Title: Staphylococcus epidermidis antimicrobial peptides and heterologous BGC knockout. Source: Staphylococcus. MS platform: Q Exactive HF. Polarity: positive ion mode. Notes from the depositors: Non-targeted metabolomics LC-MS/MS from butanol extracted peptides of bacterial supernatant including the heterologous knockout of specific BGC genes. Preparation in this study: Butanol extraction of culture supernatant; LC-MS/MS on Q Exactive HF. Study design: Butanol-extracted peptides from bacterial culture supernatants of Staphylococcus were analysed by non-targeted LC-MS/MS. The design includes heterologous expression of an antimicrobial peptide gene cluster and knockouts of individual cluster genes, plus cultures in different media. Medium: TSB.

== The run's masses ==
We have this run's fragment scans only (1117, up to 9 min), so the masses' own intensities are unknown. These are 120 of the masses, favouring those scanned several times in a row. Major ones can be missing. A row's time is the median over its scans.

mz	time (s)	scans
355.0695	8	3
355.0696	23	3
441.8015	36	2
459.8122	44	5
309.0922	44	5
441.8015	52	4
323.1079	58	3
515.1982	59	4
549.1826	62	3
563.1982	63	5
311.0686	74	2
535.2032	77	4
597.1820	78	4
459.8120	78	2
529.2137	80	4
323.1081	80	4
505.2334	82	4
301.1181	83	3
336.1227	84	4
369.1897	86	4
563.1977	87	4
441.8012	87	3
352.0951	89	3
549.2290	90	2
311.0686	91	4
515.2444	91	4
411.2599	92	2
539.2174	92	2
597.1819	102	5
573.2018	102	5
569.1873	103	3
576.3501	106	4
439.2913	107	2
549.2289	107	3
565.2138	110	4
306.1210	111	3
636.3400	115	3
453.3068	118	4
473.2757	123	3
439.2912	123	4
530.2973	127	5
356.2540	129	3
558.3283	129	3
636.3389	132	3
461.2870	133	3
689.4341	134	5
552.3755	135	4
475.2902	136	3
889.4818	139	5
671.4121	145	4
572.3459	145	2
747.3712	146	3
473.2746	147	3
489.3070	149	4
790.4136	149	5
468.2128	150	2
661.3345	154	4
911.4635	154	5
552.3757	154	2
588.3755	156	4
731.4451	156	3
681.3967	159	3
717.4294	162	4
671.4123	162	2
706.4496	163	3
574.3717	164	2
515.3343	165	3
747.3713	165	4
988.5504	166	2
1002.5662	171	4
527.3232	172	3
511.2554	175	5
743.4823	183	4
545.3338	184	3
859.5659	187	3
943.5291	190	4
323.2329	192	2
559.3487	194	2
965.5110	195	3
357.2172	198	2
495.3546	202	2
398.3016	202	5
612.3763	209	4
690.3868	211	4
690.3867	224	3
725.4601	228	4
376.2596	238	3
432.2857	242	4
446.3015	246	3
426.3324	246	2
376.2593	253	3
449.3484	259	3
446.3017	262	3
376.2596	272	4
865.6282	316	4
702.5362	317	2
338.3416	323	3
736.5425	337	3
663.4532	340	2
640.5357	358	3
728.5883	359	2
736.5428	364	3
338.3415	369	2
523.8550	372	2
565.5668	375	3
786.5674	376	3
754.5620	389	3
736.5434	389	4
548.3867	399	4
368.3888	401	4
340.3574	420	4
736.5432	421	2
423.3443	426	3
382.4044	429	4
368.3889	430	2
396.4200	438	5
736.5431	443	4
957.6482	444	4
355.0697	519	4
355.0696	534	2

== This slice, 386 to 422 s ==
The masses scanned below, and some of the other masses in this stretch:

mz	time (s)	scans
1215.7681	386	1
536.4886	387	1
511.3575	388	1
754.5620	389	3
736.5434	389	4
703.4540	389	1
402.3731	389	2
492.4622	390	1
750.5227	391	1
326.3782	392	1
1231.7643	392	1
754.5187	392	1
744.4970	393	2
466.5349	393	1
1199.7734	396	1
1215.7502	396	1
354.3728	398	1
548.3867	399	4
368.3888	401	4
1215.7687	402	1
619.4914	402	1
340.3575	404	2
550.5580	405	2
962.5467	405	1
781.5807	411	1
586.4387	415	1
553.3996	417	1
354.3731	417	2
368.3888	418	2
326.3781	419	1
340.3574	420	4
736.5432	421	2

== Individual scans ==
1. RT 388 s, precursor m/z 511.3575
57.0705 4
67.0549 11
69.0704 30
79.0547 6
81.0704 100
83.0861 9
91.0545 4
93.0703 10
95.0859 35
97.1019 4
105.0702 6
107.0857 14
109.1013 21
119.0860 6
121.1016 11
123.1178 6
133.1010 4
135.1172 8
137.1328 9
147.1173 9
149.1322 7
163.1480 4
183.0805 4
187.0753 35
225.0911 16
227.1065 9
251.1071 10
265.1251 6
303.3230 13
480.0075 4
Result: Ion formula C36H47O2+; adduct and structure open. Class: Prenol lipids.
Annotated peaks:
m/z 251.1071 C17H15O2+
m/z 227.1065 C15H15O2+
m/z 225.0911 C15H13O2+
m/z 187.0753 C12H11O2+
m/z 183.0805 C13H11O+
m/z 163.1480 C12H19+
m/z 149.1322 C11H17+
m/z 147.1173 C11H15+
m/z 137.1328 C10H17+
m/z 135.1172 C10H15+
m/z 133.1010 C10H13+
m/z 123.1178 C9H15+
m/z 121.1016 C9H13+
m/z 119.0860 C9H11+
m/z 109.1013 C8H13+
m/z 107.0857 C8H11+
m/z 105.0702 C8H9+
m/z 97.1019 C7H13+
m/z 95.0859 C7H11+
m/z 93.0703 C7H9+
m/z 91.0545 C7H7+
m/z 83.0861 C6H11+
m/z 81.0704 C6H9+
m/z 79.0547 C6H7+
m/z 69.0704 C5H9+
m/z 67.0549 C5H7+
m/z 57.0705 C4H9+

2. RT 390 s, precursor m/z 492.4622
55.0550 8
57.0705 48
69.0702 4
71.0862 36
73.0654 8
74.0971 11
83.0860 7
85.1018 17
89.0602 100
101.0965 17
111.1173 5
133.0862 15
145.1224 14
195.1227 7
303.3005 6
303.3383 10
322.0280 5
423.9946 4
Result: Tentatively 2-[2-[2-(2-icosoxyethoxy)ethoxy]ethoxy]ethanol, CCCCCCCCCCCCCCCCCCCCOCCOCCOCCOCCO or a related isomer (C28H58O5, [M+NH4]+). Class: Organooxygen compounds.
Annotated peaks:
m/z 195.1227 C8H19O5+
m/z 145.1224 C8H17O2+
m/z 111.1173 C8H15+
m/z 101.0965 C6H13O+
m/z 85.1018 C6H13+
m/z 83.0860 C6H11+
m/z 73.0654 C4H9O+
m/z 71.0862 C5H11+
m/z 69.0702 C5H9+
m/z 57.0705 C4H9+
m/z 55.0550 C4H7+

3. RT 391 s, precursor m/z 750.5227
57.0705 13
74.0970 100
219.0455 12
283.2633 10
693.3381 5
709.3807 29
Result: Small ions: 74.0970 C4H12N+, 57.0705 C4H9+.

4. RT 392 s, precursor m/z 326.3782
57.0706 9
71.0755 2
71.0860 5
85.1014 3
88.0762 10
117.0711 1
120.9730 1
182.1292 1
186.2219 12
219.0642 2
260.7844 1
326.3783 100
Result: Ion formula C22H48N+; adduct and structure open. Class: Organonitrogen compounds.
Annotated peaks:
m/z 326.3783 precursor
m/z 186.2219 C12H28N+ loss of C10H20
m/z 85.1014 C6H13+
m/z 71.0860 C5H11+
m/z 57.0706 C4H9+

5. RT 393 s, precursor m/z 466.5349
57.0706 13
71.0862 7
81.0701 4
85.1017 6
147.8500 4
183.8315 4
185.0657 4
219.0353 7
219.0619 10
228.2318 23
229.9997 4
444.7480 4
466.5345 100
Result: Ion formula C32H68N+; adduct and structure open. A better scan would help confirm this.

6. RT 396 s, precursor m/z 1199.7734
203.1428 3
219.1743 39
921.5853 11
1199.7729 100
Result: C73H108O12, seen as [M+Na]+; assigned to Antioxidant 1010, CC(C)(C)c1cc(CCC(=O)OCC(COC(=O)CCc2cc(C(C)(C)C)c(O)c(C(C)(C)C)c2)(COC(=O)CCc2cc(C(C)(C)C)c(O)c(C(C)(C)C)c2)COC(=O)CCc2cc(C(C)(C)C)c(O)c(C(C)(C)C)c2)cc(C(C)(C)C)c1O.
Annotated peaks:
m/z 1199.7729 precursor
m/z 921.5853 C56H82NaO9+
m/z 219.1743 C15H23O+ (*Cc1cc(C(C)(C)C)c(O)c(C(C)(C)C)c1)
m/z 203.1428 C14H19O+
Candidates for C73H108O12 [M+Na]+, with the chance of each:
Antioxidant 1010, CC(C)(C)c1cc(CCC(=O)OCC(COC(=O)CCc2cc(C(C)(C)C)c(O)c(C(C)(C)C)c2)(COC(=O)CCc2cc(C(C)(C)C)c(O)c(C(C)(C)C)c2)COC(=O)CCc2cc(C(C)(C)C)c(O)c(C(C)(C)C)c2)cc(C(C)(C)C)c1O (93%)
other (7%)

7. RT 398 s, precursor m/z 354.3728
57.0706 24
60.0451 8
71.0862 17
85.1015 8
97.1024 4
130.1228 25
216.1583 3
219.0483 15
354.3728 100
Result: C23H48NO+; most likely C23H47NO as [M+H]+. No structure assigned.
Annotated peaks:
m/z 354.3728 precursor
m/z 130.1228 C7H16NO+
m/z 97.1024 C7H13+
m/z 85.1015 C6H13+
m/z 71.0862 C5H11+
m/z 60.0451 C2H6NO+
m/z 57.0706 C4H9+

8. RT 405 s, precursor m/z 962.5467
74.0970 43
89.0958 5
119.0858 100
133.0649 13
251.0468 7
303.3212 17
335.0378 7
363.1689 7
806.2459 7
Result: Small ions: 133.0649 C9H9O+, 119.0858 C9H11+, 89.0958 C5H13O+, 74.0970 C4H12N+.

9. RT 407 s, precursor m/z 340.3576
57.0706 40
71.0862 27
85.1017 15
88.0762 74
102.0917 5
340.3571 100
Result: C22H46NO+; most likely C22H45NO as [M+H]+. No structure assigned.
Annotated peaks:
m/z 340.3571 precursor
m/z 102.0917 C5H12NO+
m/z 88.0762 C4H10NO+
m/z 85.1017 C6H13+
m/z 71.0862 C5H11+
m/z 57.0706 C4H9+

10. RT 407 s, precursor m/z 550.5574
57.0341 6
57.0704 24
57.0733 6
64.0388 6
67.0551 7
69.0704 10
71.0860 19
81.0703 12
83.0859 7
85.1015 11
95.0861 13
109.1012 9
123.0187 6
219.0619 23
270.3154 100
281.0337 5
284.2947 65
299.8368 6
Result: Small ions: 109.1012 C8H13+, 95.0861 C7H11+, 85.1015 C6H13+, 83.0859 C6H11+, 81.0703 C6H9+, 71.0860 C5H11+, 69.0704 C5H9+, 57.0704 C4H9+, 57.0341 C3H5O+.

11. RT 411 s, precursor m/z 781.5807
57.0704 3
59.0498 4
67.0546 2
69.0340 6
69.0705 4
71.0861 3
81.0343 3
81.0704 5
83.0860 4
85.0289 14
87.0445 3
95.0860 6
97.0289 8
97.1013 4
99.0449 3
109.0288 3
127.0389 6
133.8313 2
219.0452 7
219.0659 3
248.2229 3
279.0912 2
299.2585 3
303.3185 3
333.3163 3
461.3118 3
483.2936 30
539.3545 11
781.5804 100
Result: Small ions: 127.0389 C6H7O3+, 109.0288 C6H5O2+, 97.1013 C7H13+, 97.0289 C5H5O2+, 95.0860 C7H11+, 87.0445 C4H7O2+, 85.0289 C4H5O2+, 83.0860 C6H11+, 81.0704 C6H9+, 71.0861 C5H11+, 69.0705 C5H9+, 69.0340 C4H5O+, 67.0546 C5H7+, 57.0704 C4H9+.

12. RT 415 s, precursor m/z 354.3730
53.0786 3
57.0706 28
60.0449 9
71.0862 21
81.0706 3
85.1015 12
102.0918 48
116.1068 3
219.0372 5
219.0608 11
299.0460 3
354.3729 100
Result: C23H48NO+; most likely C23H47NO as [M+H]+. No structure assigned.
Annotated peaks:
m/z 354.3729 precursor
m/z 116.1068 C6H14NO+
m/z 102.0918 C5H12NO+
m/z 85.1015 C6H13+
m/z 81.0706 C6H9+
m/z 71.0862 C5H11+
m/z 60.0449 C2H6NO+
m/z 57.0706 C4H9+
Candidates for C23H47NO [M+H]+, with the chance of each:
CCCCCCCCCCCCCCCCCCNC(=O)CC(C)C (in silico) (16%)
other (84%)

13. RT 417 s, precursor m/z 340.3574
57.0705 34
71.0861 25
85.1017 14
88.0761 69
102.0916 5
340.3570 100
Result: C22H46NO+; most likely C22H45NO as [M+H]+. No structure assigned.
Annotated peaks:
m/z 340.3570 precursor
m/z 102.0916 C5H12NO+
m/z 88.0761 C4H10NO+
m/z 85.1017 C6H13+
m/z 71.0861 C5H11+
m/z 57.0705 C4H9+
Candidates for C22H45NO [M+H]+, with the chance of each:
4-octadecylmorpholine, CCCCCCCCCCCCCCCCCCN1CCOCC1 (33%)
other (67%)

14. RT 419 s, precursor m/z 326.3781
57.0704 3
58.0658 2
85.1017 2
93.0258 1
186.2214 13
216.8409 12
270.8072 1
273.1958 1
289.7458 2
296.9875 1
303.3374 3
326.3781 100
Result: Ion formula C22H48N+; adduct and structure open.

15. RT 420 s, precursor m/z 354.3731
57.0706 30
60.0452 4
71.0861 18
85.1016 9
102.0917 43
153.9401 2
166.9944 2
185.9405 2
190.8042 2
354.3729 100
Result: C23H48NO+; most likely C23H47NO as [M+H]+. No structure assigned.
Annotated peaks:
m/z 354.3729 precursor
m/z 102.0917 C5H12NO+
m/z 85.1016 C6H13+
m/z 71.0861 C5H11+
m/z 60.0452 C2H6NO+
m/z 57.0706 C4H9+
Candidates for C23H47NO [M+H]+, with the chance of each:
CCCCCCCCCCCCCCCCCCNC(=O)CC(C)C (in silico) (16%)
other (84%)

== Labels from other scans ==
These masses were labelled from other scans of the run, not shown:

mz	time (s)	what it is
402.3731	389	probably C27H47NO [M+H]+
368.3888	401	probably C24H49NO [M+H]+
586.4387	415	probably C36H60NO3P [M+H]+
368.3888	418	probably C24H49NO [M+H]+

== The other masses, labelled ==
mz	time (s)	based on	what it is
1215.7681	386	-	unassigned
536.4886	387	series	probably a PEG-type polymer or detergent, one of a series with steps of C2H4O
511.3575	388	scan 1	C36H47O2+
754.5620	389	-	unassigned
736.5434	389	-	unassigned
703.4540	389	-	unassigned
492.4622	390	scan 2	tentatively 2-[2-[2-(2-icosoxyethoxy)ethoxy]ethoxy]ethanol or an isomer, C28H58O5 [M+NH4]+, usually a lab contaminant
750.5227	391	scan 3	unassigned
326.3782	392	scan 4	C22H48N+
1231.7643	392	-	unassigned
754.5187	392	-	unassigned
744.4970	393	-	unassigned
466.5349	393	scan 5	probably C32H68N+
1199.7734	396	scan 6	Antioxidant 1010, C73H108O12 [M+Na]+, usually a lab contaminant
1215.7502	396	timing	probably [M+K]+ of the molecule that gives 1199.7734 (Antioxidant 1010), usually a lab contaminant
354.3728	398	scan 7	probably C23H47NO [M+H]+
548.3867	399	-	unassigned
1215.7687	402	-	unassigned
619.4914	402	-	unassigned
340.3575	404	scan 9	probably C22H45NO [M+H]+
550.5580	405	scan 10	unassigned
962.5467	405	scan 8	unassigned
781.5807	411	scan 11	unassigned
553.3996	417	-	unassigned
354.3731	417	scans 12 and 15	probably C23H47NO [M+H]+
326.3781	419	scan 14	probably C22H48N+
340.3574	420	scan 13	probably C22H45NO [M+H]+
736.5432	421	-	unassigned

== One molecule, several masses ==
- At 396 s, 2 masses probably come from one molecule, Antioxidant 1010 (C73H108O12), usually a lab contaminant: 1199.7734 [M+Na]+ and 1215.7502 [M+K]+.